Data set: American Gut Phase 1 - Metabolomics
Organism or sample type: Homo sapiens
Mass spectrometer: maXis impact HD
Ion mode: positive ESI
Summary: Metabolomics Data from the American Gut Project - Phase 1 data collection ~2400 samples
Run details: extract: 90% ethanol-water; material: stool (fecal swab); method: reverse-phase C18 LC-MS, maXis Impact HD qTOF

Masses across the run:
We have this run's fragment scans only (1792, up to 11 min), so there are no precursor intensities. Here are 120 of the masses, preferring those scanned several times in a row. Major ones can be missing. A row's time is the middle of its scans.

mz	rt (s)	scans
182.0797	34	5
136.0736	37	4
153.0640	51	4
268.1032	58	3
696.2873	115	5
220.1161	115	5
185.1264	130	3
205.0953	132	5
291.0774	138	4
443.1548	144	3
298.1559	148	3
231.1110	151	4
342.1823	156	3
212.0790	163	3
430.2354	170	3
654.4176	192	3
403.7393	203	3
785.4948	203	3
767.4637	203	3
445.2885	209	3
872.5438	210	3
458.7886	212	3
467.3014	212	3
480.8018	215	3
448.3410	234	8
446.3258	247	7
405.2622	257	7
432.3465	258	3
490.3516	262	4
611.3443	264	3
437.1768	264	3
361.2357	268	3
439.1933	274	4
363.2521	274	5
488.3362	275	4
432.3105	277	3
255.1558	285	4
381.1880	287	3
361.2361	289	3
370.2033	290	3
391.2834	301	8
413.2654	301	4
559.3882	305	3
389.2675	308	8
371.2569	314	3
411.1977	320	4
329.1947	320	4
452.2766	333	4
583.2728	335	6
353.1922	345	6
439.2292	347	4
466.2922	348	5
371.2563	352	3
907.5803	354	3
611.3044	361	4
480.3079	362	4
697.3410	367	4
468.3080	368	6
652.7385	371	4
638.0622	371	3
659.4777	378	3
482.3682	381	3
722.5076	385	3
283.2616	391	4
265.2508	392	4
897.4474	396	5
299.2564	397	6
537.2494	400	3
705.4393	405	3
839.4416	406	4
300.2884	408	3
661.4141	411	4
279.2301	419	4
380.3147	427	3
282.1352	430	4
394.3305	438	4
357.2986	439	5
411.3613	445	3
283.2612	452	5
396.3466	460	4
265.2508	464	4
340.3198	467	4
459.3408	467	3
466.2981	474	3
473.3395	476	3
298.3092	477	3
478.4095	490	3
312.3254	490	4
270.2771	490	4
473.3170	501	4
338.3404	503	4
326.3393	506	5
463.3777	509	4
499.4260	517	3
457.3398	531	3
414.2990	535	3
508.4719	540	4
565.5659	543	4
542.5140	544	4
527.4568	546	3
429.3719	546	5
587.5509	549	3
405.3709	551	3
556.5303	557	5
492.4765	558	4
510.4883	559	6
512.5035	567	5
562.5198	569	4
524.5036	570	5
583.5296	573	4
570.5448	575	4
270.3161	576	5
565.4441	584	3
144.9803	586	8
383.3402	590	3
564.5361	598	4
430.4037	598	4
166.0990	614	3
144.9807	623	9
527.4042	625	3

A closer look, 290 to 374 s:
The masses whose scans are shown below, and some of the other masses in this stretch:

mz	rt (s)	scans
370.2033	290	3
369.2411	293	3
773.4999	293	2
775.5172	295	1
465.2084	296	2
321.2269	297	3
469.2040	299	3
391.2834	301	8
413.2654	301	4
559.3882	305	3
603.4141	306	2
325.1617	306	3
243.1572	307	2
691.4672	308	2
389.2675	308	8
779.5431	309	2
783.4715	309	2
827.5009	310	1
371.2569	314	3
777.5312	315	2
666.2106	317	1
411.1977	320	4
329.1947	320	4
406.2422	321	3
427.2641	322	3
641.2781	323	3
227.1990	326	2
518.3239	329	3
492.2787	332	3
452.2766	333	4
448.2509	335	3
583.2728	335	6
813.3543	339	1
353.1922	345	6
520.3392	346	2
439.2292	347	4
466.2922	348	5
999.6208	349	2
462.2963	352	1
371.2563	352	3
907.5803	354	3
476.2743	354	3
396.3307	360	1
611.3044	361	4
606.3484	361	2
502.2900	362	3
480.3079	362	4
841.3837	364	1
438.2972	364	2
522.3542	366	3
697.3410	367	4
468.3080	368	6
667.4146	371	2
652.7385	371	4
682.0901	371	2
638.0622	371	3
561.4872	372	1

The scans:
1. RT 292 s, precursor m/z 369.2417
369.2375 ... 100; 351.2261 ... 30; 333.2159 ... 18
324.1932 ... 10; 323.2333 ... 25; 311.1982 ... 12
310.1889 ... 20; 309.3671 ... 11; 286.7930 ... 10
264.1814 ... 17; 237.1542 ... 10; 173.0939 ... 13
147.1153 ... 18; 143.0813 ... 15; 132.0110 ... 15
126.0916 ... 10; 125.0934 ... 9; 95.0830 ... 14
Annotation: Best ion formula, uncertain: C24H33O3+.

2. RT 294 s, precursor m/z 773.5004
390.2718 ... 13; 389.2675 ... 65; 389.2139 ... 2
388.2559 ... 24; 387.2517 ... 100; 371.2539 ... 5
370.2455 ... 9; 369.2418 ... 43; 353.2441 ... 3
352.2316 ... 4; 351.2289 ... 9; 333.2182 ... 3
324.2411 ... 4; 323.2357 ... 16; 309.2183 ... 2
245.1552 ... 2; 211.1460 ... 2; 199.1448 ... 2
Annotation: Best ion formula, uncertain: C48H69O8+. This scan alone may not settle the call. (p = 0.89).
Peaks: 389.2675 C24H37O4+ | 387.2517 C24H35O4+ | 371.2539 C24H35O3+ | 351.2289 C24H31O2+ | 323.2357 C23H31O+

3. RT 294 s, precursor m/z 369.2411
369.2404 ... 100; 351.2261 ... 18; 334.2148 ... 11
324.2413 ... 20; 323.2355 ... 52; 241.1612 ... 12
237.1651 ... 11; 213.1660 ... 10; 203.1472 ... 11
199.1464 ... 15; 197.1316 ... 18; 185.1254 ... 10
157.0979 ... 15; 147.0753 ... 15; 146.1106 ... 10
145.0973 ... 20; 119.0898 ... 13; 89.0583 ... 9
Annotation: Best ion formula, uncertain: C24H33O3+.

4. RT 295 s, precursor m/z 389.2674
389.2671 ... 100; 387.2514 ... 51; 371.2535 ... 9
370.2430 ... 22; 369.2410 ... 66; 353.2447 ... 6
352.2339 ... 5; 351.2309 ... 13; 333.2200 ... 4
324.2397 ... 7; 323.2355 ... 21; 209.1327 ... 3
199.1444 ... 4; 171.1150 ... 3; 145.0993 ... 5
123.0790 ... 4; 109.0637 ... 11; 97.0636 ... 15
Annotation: Likely formula C24H36O4 ([M+H]+, ion C24H37O4+).

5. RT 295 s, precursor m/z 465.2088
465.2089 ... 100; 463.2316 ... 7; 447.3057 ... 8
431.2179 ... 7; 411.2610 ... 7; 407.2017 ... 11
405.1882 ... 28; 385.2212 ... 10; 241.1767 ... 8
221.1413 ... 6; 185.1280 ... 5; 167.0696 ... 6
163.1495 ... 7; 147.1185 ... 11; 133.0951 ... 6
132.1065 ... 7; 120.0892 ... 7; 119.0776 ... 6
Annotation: Best ion formula, uncertain: C22H34NaO9+. This scan alone may not settle the call.

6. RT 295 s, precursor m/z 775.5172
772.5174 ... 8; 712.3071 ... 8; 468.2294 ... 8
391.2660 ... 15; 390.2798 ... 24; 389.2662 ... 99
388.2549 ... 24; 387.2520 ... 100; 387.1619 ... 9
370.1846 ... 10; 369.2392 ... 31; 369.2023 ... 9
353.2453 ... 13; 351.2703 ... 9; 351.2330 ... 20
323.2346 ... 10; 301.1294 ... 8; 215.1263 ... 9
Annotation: Best ion formula, uncertain: C46H72NaO8+. Another ion of the same compound would help confirm this. (p = 0.60).
Peaks: 391.2660 C20H39O7+ | 387.2520 C24H35O4+ | 351.2703 C18H39O6+ | 351.2330 C17H35O7+ | 215.1263 C11H19O4+

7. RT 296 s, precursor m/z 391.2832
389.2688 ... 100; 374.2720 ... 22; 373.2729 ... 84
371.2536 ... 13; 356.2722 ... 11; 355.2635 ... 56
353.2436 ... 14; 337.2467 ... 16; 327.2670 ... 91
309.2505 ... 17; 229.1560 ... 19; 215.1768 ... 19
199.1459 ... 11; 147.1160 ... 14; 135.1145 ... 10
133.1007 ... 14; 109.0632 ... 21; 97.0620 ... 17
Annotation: The ion is C24H39O4+. (p = 1.00). Likely class: Steroids and steroid derivatives.
Peaks: 373.2729 C24H37O3+ (loss of H2O) | 355.2635 C24H35O2+ (loss of 2 H2O) | 337.2467 C24H33O+ (loss of 3 H2O) | 327.2670 C23H35O+ (loss of CH2O2 + H2O) | 229.1560 C16H21O+ | 215.1768 C16H23+ | 199.1459 C15H19+ | 147.1160 C11H15+ | 135.1145 C10H15+ | 133.1007 C10H13+ | 109.0632 C7H9O+

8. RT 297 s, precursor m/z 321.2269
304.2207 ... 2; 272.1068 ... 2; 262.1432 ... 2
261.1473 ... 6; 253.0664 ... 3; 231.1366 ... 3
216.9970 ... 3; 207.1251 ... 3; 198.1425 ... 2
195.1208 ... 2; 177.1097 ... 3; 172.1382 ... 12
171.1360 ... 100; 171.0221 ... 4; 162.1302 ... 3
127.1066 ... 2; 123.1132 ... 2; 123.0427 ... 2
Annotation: Likely 2-[2-[2-(2-hydroxyethoxy)ethoxy]ethoxy]ethyl octanoate, CCCCCCCC(=O)OCCOCCOCCOCCO (C16H32O6, [M+H]+). (p = 0.79). Likely class: Fatty Acyls.
Peaks: 171.1360 C10H19O2+ (*CCOC(=O)CCCCCCC)
Chance of each structure for C16H32O6 [M+H]+: 79% 2-[2-[2-(2-hydroxyethoxy)ethoxy]ethoxy]ethyl octanoate, CCCCCCCC(=O)OCCOCCOCCOCCO | 21% other

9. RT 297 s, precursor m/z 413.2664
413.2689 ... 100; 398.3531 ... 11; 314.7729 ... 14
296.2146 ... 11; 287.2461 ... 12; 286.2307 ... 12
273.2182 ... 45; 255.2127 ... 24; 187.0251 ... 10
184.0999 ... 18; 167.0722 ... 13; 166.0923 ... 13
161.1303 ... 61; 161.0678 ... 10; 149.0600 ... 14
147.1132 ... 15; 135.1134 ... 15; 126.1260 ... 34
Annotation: Small ions: 126.1260 C8H16N+. Formula: undetermined. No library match.

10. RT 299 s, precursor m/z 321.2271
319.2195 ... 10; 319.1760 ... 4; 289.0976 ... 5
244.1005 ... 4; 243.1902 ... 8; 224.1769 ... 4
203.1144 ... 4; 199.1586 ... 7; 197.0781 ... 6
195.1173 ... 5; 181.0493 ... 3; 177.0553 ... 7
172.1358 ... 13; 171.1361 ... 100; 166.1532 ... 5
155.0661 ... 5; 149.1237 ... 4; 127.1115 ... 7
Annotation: Likely formula C16H32O6 ([M+H]+, ion C16H33O6+). (p = 0.93). Likely class: Fatty Acyls. This scan alone may not settle the call.
Peaks: 171.1361 C10H19O2+ | 127.1115 C8H15O+
Chance of each structure for C16H32O6 [M+H]+: 35% 2-[2-[2-(2-hydroxyethoxy)ethoxy]ethoxy]ethyl octanoate, CCCCCCCC(=O)OCCOCCOCCOCCO | 65% other

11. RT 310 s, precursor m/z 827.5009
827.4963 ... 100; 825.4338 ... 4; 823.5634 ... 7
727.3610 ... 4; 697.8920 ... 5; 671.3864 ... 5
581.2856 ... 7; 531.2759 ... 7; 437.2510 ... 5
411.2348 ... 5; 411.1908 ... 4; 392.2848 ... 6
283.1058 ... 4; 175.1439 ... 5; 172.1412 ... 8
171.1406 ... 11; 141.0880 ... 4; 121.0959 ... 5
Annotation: Best ion formula, uncertain: C38H76NaO17+. Another ion of the same compound would help confirm this.

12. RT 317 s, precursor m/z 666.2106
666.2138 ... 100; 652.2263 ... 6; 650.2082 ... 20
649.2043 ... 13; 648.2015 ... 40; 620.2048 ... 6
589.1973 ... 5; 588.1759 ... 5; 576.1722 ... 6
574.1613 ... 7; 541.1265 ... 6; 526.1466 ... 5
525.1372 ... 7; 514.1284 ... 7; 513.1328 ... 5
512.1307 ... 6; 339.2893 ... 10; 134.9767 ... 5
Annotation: Precursor loses CH2O2 to 620.2048. Ranked ion formulas (unconfirmed): C30H37FN3O11S+, score 0.73; C22H41N3O18P+, score 0.26. The first would be C30H36FN3O11S as [M+H]+. Under C30H37FN3O11S+: peaks explained: 648.2015 C30H35FN3O10S+, 620.2048 C29H35FN3O9S+, 589.1973 C29H34FN2O8S+, 588.1759 C28H31FN3O8S+. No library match.

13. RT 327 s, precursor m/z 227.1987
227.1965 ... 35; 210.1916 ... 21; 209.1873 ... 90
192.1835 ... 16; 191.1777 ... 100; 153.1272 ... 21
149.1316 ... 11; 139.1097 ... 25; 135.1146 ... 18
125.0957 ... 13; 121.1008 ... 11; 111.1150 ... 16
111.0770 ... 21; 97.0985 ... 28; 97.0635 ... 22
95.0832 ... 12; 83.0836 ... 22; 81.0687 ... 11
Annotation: [M+H]+ of C14H26O2; a weak lead is delta-Tetradecalactone, CCCCCCCCCC1CCCC(=O)O1 or something close to it. (p = 0.51).
Peaks: 227.1965 precursor | 209.1873 C14H25O+ (loss of H2O) | 191.1777 C14H23+ (loss of 2 H2O) | 153.1272 C10H17O+ (loss of C4H10O) | 149.1316 C11H17+ | 139.1097 C9H15O+ (loss of C5H12O) | 125.0957 C8H13O+ | 121.1008 C9H13+ | 111.1150 C8H15+ | 97.0635 C6H9O+ | 83.0836 C6H11+ | 81.0687 C6H9+
Chance of each structure for C14H26O2 [M+H]+: 36% delta-Tetradecalactone, CCCCCCCCCC1CCCC(=O)O1 | 7% gamma-Tetradecalactone, CCCCCCCCCCC1CCC(=O)O1 | 4% 8-heptyloxocan-2-one, CCCCCCCC1CCCCCC(=O)O1 | 53% other

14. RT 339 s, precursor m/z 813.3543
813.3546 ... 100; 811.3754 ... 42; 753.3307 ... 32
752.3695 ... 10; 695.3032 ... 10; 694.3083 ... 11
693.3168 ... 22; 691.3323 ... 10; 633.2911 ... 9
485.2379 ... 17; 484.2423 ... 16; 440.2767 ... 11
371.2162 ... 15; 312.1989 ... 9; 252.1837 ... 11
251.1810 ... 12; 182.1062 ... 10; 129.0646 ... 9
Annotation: Precursor loses C2H4O2 to 753.3307, C6H12O6 to 633.2911. Formula: undetermined. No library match.

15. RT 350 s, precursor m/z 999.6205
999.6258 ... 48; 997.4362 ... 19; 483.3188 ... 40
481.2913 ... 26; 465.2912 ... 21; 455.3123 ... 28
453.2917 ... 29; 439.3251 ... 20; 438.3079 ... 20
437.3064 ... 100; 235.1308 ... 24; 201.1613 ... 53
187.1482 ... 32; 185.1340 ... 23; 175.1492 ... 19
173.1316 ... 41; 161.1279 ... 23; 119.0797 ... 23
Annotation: Small ions: 173.1316 C13H17+, 119.0797 C4H11N2O2+. Formula: undetermined. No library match.

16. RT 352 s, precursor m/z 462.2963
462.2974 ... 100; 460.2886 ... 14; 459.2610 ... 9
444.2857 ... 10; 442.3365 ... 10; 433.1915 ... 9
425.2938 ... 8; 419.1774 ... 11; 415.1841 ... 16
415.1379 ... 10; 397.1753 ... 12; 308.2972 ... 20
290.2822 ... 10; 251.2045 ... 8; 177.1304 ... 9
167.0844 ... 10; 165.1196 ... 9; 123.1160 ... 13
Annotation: Best ion formula, uncertain: C23H45NO6P+. Another ion of the same compound would help confirm this.

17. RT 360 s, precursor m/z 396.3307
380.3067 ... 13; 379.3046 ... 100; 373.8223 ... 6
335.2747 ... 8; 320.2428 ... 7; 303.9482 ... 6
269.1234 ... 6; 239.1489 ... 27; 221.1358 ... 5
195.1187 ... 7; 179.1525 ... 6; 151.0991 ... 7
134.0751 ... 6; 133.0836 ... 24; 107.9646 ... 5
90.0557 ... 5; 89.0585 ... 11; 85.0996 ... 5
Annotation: Likely formula C20H42O6 ([M+NH4]+, ion C20H46NO6+). (p = 0.91). Likely class: Organooxygen compounds. This scan alone may not settle the call.
Peaks: 379.3046 C20H43O6+ (loss of NH3) | 335.2747 C18H39O5+ (loss of C2H7NO) | 239.1489 C10H23O6+ | 133.0836 C6H13O3+ | 89.0585 C4H9O2+ | 85.0996 C6H13+
Chance of each structure for C20H42O6 [M+NH4]+: 40% 2-[2-[2-[2-(2-decoxyethoxy)ethoxy]ethoxy]ethoxy]ethanol, CCCCCCCCCCOCCOCCOCCOCCOCCO | 7% CCCCCCC(C)CCOCCOCCOCCOCCOCCO | 6% CCC(C)CCCCCCOCCOCCOCCOCCOCCO | 4% CC(C)CCCC(C)CCOCCOCCOCCOCCOCCO | 3% CC(C)CCCCCCCOCCOCCOCCOCCOCCO | 40% other

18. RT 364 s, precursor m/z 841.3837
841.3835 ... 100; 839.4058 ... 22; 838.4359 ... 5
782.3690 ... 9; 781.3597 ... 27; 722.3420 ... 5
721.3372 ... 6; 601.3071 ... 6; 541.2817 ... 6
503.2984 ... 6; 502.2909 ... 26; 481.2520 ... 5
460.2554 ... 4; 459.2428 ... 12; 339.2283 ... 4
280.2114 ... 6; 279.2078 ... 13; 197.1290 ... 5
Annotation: Best ion formula, uncertain: C39H62NaO18+. Another ion of the same compound would help confirm this. (p = 0.58).
Peaks: 841.3835 precursor | 601.3071 C26H49O15+ | 481.2520 C27H38NaO6+

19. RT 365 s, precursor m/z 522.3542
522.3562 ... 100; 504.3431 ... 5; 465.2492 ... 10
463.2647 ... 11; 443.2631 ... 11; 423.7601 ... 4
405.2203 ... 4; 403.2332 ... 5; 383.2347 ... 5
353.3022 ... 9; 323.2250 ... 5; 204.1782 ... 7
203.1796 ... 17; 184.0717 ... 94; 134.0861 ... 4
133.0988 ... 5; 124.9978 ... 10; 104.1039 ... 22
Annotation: The ion is C26H53NO7P+. (p = 1.00).
Peaks: 522.3562 precursor | 504.3431 C26H51NO6P+ (loss of H2O) | 353.3022 C22H41O3+ | 203.1796 C15H23+ | 184.0717 C5H15NO4P+ | 133.0988 C10H13+ | 124.9978 C2H6O4P+

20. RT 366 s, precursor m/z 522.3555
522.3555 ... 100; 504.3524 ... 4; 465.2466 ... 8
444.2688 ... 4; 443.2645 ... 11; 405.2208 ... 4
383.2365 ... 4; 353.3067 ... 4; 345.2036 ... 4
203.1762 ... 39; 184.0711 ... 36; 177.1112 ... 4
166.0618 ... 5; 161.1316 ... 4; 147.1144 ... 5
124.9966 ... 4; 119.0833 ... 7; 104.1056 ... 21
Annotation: Level 3: LPC 18:1 | C26H52NO7P | [M+H]+.
Peaks: 522.3555 precursor | 203.1762 C15H23+ | 184.0711 C5H15NO4P+ | 166.0618 C5H13NO3P+ | 161.1316 C12H17+ | 147.1144 C11H15+ | 119.0833 C9H11+ | 104.1056 C5H14NO+

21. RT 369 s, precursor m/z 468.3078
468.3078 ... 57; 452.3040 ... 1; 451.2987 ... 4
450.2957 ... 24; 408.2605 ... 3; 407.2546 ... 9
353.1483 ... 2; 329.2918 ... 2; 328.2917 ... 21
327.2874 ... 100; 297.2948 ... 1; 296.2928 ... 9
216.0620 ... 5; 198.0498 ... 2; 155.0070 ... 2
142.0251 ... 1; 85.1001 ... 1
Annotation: Fragments are those of a lysophosphatidylethanolamine. Mass fits LPE 17:0, C22H46NO7P, as [M+H]+. Branching and the place of the chain on the backbone are not determined.
Peaks: 468.3078 precursor | 450.2957 C22H45NO6P+ (loss of H2O) | 407.2546 C20H40O6P+ (loss of C2H7NO) | 327.2874 C20H39O3+ | 296.2928 C19H38NO+

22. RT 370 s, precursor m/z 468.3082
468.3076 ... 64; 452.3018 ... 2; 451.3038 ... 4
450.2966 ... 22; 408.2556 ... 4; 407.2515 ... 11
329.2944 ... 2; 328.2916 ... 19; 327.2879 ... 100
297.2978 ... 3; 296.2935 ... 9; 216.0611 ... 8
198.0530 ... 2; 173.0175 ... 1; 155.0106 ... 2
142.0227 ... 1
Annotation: Fragments are those of a lysophosphatidylethanolamine. Mass fits LPE 17:0, C22H46NO7P, as [M+H]+. Branching and the place of the chain on the backbone are not determined.
Peaks: 468.3076 precursor | 450.2966 C22H45NO6P+ (loss of H2O) | 407.2515 C20H40O6P+ (loss of C2H7NO) | 327.2879 C20H39O3+ | 296.2935 C19H38NO+ | 216.0611 C5H15NO6P+

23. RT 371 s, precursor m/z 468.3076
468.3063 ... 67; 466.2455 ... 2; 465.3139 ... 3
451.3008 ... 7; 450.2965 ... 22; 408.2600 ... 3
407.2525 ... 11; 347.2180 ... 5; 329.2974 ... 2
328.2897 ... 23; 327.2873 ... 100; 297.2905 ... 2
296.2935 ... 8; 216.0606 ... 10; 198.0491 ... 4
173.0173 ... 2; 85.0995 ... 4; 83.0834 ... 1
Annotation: LPE 17:0, C22H46NO7P, [M+H]+; lysophosphatidylethanolamine by its class-specific fragments.
Peaks: 468.3063 precursor | 450.2965 C22H45NO6P+ (loss of H2O) | 407.2525 C20H40O6P+ (loss of C2H7NO) | 327.2873 C20H39O3+ | 296.2935 C19H38NO+ | 216.0606 C5H15NO6P+

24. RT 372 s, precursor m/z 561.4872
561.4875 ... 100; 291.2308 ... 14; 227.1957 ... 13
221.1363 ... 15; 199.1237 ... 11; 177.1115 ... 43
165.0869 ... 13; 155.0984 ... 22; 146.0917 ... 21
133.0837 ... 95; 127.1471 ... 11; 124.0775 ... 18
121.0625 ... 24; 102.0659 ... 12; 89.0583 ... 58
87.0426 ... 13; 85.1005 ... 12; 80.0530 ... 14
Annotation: Best ion formula, uncertain: C36H65O4+. (p = 0.64).
Peaks: 561.4875 precursor | 291.2308 C19H31O2+ | 127.1471 C9H19+ | 121.0625 C8H9O+ | 87.0426 C4H7O2+ | 85.1005 C6H13+

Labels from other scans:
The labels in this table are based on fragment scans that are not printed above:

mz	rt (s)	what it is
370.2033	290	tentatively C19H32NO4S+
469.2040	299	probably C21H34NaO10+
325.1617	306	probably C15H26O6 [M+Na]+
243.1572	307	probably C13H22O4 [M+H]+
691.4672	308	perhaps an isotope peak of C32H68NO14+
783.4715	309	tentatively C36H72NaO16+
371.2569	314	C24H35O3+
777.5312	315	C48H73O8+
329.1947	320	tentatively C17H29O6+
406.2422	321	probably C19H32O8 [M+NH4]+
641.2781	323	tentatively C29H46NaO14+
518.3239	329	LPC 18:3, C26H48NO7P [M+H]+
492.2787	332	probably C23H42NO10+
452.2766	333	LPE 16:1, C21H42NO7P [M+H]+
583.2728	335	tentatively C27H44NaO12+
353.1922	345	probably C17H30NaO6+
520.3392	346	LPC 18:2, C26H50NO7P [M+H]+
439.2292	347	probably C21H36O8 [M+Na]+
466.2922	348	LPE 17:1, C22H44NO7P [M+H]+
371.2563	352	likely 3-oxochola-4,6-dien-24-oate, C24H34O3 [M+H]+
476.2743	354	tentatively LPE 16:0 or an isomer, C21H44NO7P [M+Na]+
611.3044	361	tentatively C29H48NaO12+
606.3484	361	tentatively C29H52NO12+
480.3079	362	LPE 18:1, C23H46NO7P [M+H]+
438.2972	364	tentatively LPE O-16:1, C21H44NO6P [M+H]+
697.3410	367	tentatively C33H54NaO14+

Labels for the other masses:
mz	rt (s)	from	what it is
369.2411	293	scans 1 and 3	tentatively C24H33O3+
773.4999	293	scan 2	tentatively C48H69O8+
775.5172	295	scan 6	tentatively C46H72NaO8+
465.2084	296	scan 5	tentatively C22H34NaO9+
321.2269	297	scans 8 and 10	likely 2-[2-[2-(2-hydroxyethoxy)ethoxy]ethoxy]ethyl octanoate, C16H32O6 [M+H]+, usually a lab contaminant
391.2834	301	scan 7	C24H39O4+
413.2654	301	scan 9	unlabelled
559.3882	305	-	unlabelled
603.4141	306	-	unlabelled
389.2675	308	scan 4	probably C24H36O4 [M+H]+
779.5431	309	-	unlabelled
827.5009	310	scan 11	tentatively C38H76NaO17+
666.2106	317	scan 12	unlabelled
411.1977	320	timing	probably [M+Na]+ of the molecule that gives 406.2422 (C19H32O8)
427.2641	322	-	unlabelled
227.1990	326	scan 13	tentatively delta-Tetradecalactone or an isomer, C14H26O2 [M+H]+
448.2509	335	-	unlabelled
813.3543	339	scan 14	unlabelled
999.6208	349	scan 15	unlabelled
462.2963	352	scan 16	tentatively C23H45NO6P+
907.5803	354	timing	probably [2M+H]+ of the molecule that gives 476.2743 (tentatively LPE 16:0 or an isomer)
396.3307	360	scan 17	probably C20H42O6 [M+NH4]+
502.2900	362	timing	probably [M+Na]+ of the molecule that gives 480.3079 (LPE 18:1)
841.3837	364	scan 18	tentatively C39H62NaO18+
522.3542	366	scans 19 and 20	LPC 18:1, C26H52NO7P [M+H]+
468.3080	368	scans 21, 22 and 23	LPE 17:0, C22H46NO7P [M+H]+
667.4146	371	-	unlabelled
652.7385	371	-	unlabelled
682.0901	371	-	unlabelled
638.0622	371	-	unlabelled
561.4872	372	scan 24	tentatively C36H65O4+

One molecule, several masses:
- At 321 s, 2 masses probably come from one molecule, C19H32O8: 406.2422 [M+NH4]+ and 411.1977 [M+Na]+.
- At 354 s, 2 masses probably come from one molecule, tentatively LPE 16:0 or an isomer (C21H44NO7P): 476.2743 [M+Na]+ and 907.5803 [2M+H]+.
- At 362 s, 2 masses probably come from one molecule, LPE 18:1 (C23H46NO7P): 480.3079 [M+H]+ and 502.2900 [M+Na]+.